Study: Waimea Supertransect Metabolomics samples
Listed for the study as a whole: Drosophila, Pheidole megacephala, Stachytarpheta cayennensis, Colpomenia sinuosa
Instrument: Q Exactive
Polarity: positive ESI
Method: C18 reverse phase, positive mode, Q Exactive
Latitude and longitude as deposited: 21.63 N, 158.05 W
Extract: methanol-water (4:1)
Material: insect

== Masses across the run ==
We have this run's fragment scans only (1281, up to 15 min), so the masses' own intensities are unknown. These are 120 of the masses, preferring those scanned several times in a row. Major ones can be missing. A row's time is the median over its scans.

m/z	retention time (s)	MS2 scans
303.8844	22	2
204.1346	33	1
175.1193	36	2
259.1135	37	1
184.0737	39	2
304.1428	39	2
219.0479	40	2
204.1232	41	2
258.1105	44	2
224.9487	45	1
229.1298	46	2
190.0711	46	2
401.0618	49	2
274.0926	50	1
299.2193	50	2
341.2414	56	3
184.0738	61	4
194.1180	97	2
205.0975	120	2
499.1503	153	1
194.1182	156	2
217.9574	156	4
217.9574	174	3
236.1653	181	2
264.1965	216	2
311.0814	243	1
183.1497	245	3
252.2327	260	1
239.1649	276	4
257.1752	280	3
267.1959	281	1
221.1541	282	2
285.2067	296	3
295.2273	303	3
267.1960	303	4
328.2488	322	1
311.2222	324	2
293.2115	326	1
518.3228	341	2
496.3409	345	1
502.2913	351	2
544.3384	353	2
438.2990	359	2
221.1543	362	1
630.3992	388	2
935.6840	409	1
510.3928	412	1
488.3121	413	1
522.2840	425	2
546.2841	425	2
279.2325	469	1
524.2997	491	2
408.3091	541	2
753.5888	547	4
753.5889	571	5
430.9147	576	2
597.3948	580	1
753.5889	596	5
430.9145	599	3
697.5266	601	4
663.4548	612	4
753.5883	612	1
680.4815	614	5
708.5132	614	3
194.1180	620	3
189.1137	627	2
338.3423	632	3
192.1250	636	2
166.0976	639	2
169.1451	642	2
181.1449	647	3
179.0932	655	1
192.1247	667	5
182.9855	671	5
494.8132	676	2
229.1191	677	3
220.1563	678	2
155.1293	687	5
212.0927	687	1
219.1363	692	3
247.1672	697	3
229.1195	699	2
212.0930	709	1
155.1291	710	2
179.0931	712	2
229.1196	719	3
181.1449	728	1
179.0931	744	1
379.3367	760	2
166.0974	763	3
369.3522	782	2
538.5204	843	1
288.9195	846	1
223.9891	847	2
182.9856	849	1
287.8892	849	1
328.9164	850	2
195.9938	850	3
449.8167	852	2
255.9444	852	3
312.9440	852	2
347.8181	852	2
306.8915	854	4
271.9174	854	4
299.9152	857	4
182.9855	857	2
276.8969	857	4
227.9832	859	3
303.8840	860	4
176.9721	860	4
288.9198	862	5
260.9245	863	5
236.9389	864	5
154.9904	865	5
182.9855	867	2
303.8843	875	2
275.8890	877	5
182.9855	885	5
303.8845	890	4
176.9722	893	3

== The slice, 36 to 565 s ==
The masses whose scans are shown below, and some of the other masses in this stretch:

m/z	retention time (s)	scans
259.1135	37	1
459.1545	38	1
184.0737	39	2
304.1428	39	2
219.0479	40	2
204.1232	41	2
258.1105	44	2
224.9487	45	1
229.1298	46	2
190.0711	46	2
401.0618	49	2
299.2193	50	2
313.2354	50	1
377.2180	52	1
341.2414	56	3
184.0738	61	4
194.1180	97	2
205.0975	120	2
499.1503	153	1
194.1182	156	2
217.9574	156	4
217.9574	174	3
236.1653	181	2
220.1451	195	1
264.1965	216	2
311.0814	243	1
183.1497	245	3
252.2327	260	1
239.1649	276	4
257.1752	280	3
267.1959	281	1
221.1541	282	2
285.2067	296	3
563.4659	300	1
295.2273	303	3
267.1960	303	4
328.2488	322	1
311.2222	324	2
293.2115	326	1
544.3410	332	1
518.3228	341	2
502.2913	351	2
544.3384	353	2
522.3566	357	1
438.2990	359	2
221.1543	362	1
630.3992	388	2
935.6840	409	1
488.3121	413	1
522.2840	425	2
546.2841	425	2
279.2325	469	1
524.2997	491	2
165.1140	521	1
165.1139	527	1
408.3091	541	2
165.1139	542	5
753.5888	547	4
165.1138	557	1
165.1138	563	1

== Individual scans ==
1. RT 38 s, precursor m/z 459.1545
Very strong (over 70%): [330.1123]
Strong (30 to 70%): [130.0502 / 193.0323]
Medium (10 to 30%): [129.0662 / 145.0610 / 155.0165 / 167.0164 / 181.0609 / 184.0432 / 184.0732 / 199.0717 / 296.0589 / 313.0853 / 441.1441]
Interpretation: Mass differences fit C5H7NO3 to 330.1123. C18H27N4O8S+; most likely C18H26N4O8S as [M+H]+. No structure assigned.

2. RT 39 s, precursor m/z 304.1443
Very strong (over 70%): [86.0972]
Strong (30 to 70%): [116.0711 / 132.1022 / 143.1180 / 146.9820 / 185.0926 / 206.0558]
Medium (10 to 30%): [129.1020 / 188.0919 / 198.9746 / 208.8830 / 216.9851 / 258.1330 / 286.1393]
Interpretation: By mass alone: 132.1022 C6H14NO2+, 116.0711 C5H10NO2+, 86.0972 C5H12N+.

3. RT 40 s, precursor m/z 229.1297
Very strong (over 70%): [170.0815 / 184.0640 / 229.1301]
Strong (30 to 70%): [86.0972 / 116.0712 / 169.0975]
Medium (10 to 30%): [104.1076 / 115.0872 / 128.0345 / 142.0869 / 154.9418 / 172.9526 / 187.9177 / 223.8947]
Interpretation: C9H17N4O3+; most likely C9H16N4O3 as [M+H]+. No structure assigned. Class: Carboxylic acids and derivatives.
Candidates for C9H16N4O3 [M+H]+, with the chance of each:
  5-carbamimidamido-2-(2-oxoazetidin-1-yl)pentanoic acid, N=C(N)NCCCC(C(=O)O)N1CCC1=O (0.14)
  C=CC(=O)NC(CCCNC(=N)N)C(=O)O (in silico) (0.08)
  none of these (0.78)

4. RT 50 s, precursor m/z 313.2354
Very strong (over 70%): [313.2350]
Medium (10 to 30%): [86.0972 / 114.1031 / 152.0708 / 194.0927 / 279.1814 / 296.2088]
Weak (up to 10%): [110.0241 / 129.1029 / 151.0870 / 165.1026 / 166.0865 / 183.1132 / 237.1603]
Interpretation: Mass differences fit NH3 to 296.2088. By mass alone: 114.1031 C5H12N3+, 110.0241 C5H4NO2+, 86.0972 C5H12N+. Ranked ion formulas (unconfirmed): C14H29N6O2+, score 0.69. Top candidate: [M+H]+ of C14H28N6O2.

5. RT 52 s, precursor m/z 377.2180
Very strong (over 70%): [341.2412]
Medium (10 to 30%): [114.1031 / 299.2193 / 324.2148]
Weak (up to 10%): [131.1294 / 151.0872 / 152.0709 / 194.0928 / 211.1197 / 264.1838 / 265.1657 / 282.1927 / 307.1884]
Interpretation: Mass differences fit HCl to 341.2412. By mass alone: 114.1031 C5H12N3+.

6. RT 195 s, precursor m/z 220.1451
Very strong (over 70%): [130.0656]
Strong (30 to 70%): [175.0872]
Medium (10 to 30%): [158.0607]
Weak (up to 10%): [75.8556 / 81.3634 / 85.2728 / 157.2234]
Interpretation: Mass differences fit C2H7N to 175.0872. Composition C12H18N3O+; not identified further.

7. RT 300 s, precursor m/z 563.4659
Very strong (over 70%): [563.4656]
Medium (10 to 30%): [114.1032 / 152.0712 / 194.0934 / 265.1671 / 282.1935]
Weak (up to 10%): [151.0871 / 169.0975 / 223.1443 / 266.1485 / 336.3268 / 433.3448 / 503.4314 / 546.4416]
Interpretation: Mass differences fit NH3 to 546.4416. By mass alone: 152.0712 C8H10NO2+, 151.0871 C8H11N2O+, 114.1032 C5H12N3+.

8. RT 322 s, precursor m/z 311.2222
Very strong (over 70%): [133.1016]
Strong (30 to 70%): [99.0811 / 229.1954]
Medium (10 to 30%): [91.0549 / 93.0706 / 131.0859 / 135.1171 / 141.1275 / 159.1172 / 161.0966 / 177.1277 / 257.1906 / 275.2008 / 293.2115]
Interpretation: Composition C18H31O4+; not identified further.

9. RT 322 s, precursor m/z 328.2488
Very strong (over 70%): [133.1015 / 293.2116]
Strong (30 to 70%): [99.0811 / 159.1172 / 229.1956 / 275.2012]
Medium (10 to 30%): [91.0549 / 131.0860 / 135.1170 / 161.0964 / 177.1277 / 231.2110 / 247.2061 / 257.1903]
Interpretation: Mass differences fit H2O + NH3 to 293.2116. C18H34NO4+; most likely C18H30O4 as [M+NH4]+. No structure assigned.

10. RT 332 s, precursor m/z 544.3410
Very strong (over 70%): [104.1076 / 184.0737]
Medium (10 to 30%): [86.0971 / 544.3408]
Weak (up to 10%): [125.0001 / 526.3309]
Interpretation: Level 3: LPC 20:4 | C28H50NO7P | [M+H]+. The chain is known only by its carbons and double bonds.

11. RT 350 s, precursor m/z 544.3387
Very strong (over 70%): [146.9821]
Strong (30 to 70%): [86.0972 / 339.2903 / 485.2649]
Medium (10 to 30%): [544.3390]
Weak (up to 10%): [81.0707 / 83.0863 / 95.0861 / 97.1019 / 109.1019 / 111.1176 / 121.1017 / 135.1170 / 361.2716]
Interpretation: C26H52NNaO7P+; most likely C26H52NO7P as [M+Na]+. No structure assigned. Class: Glycerophospholipids.

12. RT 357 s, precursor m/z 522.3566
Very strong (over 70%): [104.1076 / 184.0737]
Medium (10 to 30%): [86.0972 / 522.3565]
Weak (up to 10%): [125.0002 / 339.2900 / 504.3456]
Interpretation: Comes out with scan 11, and together they fit one molecule, C26H52NO7P, as [M+Na]+ there and [M+H]+ here. Level 3: LPC 18:1 | C26H52NO7P | [M+H]+.

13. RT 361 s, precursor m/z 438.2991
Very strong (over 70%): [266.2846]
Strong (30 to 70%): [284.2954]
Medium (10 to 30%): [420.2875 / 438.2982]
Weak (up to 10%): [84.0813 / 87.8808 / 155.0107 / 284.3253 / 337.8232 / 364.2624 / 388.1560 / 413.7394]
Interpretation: LPE O-16:1, C21H44NO6P, [M+H]+ (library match). Class: ether lysophosphatidylethanolamine.

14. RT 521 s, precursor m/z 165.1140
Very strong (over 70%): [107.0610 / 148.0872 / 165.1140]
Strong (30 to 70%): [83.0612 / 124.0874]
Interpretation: Composition C8H13N4+; not identified further.

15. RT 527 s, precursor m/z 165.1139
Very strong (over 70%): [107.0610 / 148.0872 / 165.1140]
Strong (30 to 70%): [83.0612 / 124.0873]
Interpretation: Composition C8H13N4+; not identified further.

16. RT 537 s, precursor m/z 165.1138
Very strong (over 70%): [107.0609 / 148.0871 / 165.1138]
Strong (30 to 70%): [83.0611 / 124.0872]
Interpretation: Composition C8H13N4+; not identified further.

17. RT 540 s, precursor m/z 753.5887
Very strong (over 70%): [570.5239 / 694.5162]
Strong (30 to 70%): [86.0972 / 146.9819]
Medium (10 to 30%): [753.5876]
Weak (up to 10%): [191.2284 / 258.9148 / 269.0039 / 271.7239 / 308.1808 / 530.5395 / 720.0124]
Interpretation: Lipid SM 36:1;O2 (C41H83N2O6P, [M+Na]+); chains and positions are not fixed.

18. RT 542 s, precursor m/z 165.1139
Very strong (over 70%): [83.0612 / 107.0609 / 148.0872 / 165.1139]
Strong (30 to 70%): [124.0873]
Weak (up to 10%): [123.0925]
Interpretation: Composition C8H13N4+; not identified further.

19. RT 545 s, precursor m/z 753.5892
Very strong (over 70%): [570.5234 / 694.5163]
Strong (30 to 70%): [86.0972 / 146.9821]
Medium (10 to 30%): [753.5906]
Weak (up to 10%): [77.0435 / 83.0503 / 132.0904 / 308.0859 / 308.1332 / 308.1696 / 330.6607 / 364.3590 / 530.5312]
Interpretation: Lipid SM 36:1;O2 (C41H83N2O6P, [M+Na]+); chains and positions are not fixed.

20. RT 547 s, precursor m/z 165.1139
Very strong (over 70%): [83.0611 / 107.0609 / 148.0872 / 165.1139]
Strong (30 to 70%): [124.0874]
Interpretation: Composition C8H13N4+; not identified further.

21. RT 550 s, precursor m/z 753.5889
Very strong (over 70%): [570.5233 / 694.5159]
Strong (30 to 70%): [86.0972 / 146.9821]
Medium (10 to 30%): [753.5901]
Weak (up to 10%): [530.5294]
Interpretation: Lipid SM 36:1;O2 (C41H83N2O6P, [M+Na]+); chains and positions are not fixed.

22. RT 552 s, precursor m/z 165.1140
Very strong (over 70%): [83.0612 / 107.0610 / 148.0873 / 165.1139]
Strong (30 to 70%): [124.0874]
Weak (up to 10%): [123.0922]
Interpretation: Composition C8H13N4+; not identified further.

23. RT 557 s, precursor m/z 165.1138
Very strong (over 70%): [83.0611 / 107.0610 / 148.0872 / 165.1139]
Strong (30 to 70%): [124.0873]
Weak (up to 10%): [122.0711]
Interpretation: Composition C8H13N4+; not identified further.

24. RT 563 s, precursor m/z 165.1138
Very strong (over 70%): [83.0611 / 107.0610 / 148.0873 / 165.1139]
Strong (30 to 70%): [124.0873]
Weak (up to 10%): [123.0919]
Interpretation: Composition C8H13N4+; not identified further.

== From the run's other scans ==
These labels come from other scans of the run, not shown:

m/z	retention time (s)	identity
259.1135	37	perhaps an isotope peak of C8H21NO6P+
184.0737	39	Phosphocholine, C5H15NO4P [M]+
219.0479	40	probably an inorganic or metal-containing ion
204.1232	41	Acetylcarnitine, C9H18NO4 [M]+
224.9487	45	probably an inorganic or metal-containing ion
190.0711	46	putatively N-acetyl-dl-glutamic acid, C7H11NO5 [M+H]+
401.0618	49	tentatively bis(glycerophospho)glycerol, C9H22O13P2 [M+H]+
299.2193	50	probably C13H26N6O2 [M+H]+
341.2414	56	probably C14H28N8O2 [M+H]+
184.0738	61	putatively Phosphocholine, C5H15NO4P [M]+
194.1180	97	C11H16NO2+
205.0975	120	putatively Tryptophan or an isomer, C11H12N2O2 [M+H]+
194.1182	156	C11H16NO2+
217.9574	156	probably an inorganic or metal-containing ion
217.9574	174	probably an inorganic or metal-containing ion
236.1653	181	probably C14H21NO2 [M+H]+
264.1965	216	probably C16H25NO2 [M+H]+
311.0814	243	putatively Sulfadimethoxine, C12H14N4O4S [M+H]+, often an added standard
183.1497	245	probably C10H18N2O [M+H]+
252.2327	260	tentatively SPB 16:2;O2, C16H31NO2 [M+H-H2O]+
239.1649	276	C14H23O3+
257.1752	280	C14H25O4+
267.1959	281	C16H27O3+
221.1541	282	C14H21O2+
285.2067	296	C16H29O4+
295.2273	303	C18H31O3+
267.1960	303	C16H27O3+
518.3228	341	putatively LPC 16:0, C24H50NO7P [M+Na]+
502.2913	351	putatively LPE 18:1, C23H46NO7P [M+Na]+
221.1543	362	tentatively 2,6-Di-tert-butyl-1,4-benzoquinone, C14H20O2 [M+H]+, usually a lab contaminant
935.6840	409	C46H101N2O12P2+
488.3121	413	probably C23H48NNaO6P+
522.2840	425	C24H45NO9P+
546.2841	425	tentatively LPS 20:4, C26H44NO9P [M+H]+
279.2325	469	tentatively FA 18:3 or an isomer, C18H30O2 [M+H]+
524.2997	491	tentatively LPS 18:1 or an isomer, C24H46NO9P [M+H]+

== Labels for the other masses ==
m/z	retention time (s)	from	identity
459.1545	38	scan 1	probably C18H26N4O8S [M+H]+
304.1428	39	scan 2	not assigned
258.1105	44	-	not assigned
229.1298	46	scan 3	probably C9H16N4O3 [M+H]+
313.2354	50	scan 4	not assigned
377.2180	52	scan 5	not assigned
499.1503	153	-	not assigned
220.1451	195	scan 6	C12H18N3O+
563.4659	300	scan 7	not assigned
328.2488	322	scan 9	probably C18H30O4 [M+NH4]+
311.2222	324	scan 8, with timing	probably [M+H]+ of the molecule that gives 328.2488 (C18H30O4)
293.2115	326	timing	probably [M+H-H2O]+ of the molecule that gives 328.2488 (C18H30O4)
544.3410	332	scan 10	LPC 20:4, C28H50NO7P [M+H]+
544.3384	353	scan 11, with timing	probably [M+Na]+ of the molecule that gives 522.3566 (LPC 18:1)
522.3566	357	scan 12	LPC 18:1, C26H52NO7P [M+H]+
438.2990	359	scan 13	putatively LPE O-16:1, C21H44NO6P [M+H]+
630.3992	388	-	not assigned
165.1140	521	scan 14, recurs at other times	C8H13N4+ (perhaps background, or a peak's tail)
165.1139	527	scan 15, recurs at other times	C8H13N4+ (perhaps background, or a peak's tail)
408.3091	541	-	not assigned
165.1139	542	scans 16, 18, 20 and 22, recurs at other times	C8H13N4+ (perhaps background, or a peak's tail)
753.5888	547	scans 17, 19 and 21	SM 36:1;O2, C41H83N2O6P [M+Na]+
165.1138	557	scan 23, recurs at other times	C8H13N4+ (perhaps background, or a peak's tail)
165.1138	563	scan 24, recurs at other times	C8H13N4+ (perhaps background, or a peak's tail)

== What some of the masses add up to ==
- At 322 s, 3 masses probably come from one molecule, C18H30O4: 328.2488 [M+NH4]+, 311.2222 [M+H]+ and 293.2115 [M+H-H2O]+.
- At 357 s, 2 masses probably come from one molecule, LPC 18:1 (C26H52NO7P): 522.3566 [M+H]+ and 544.3384 [M+Na]+.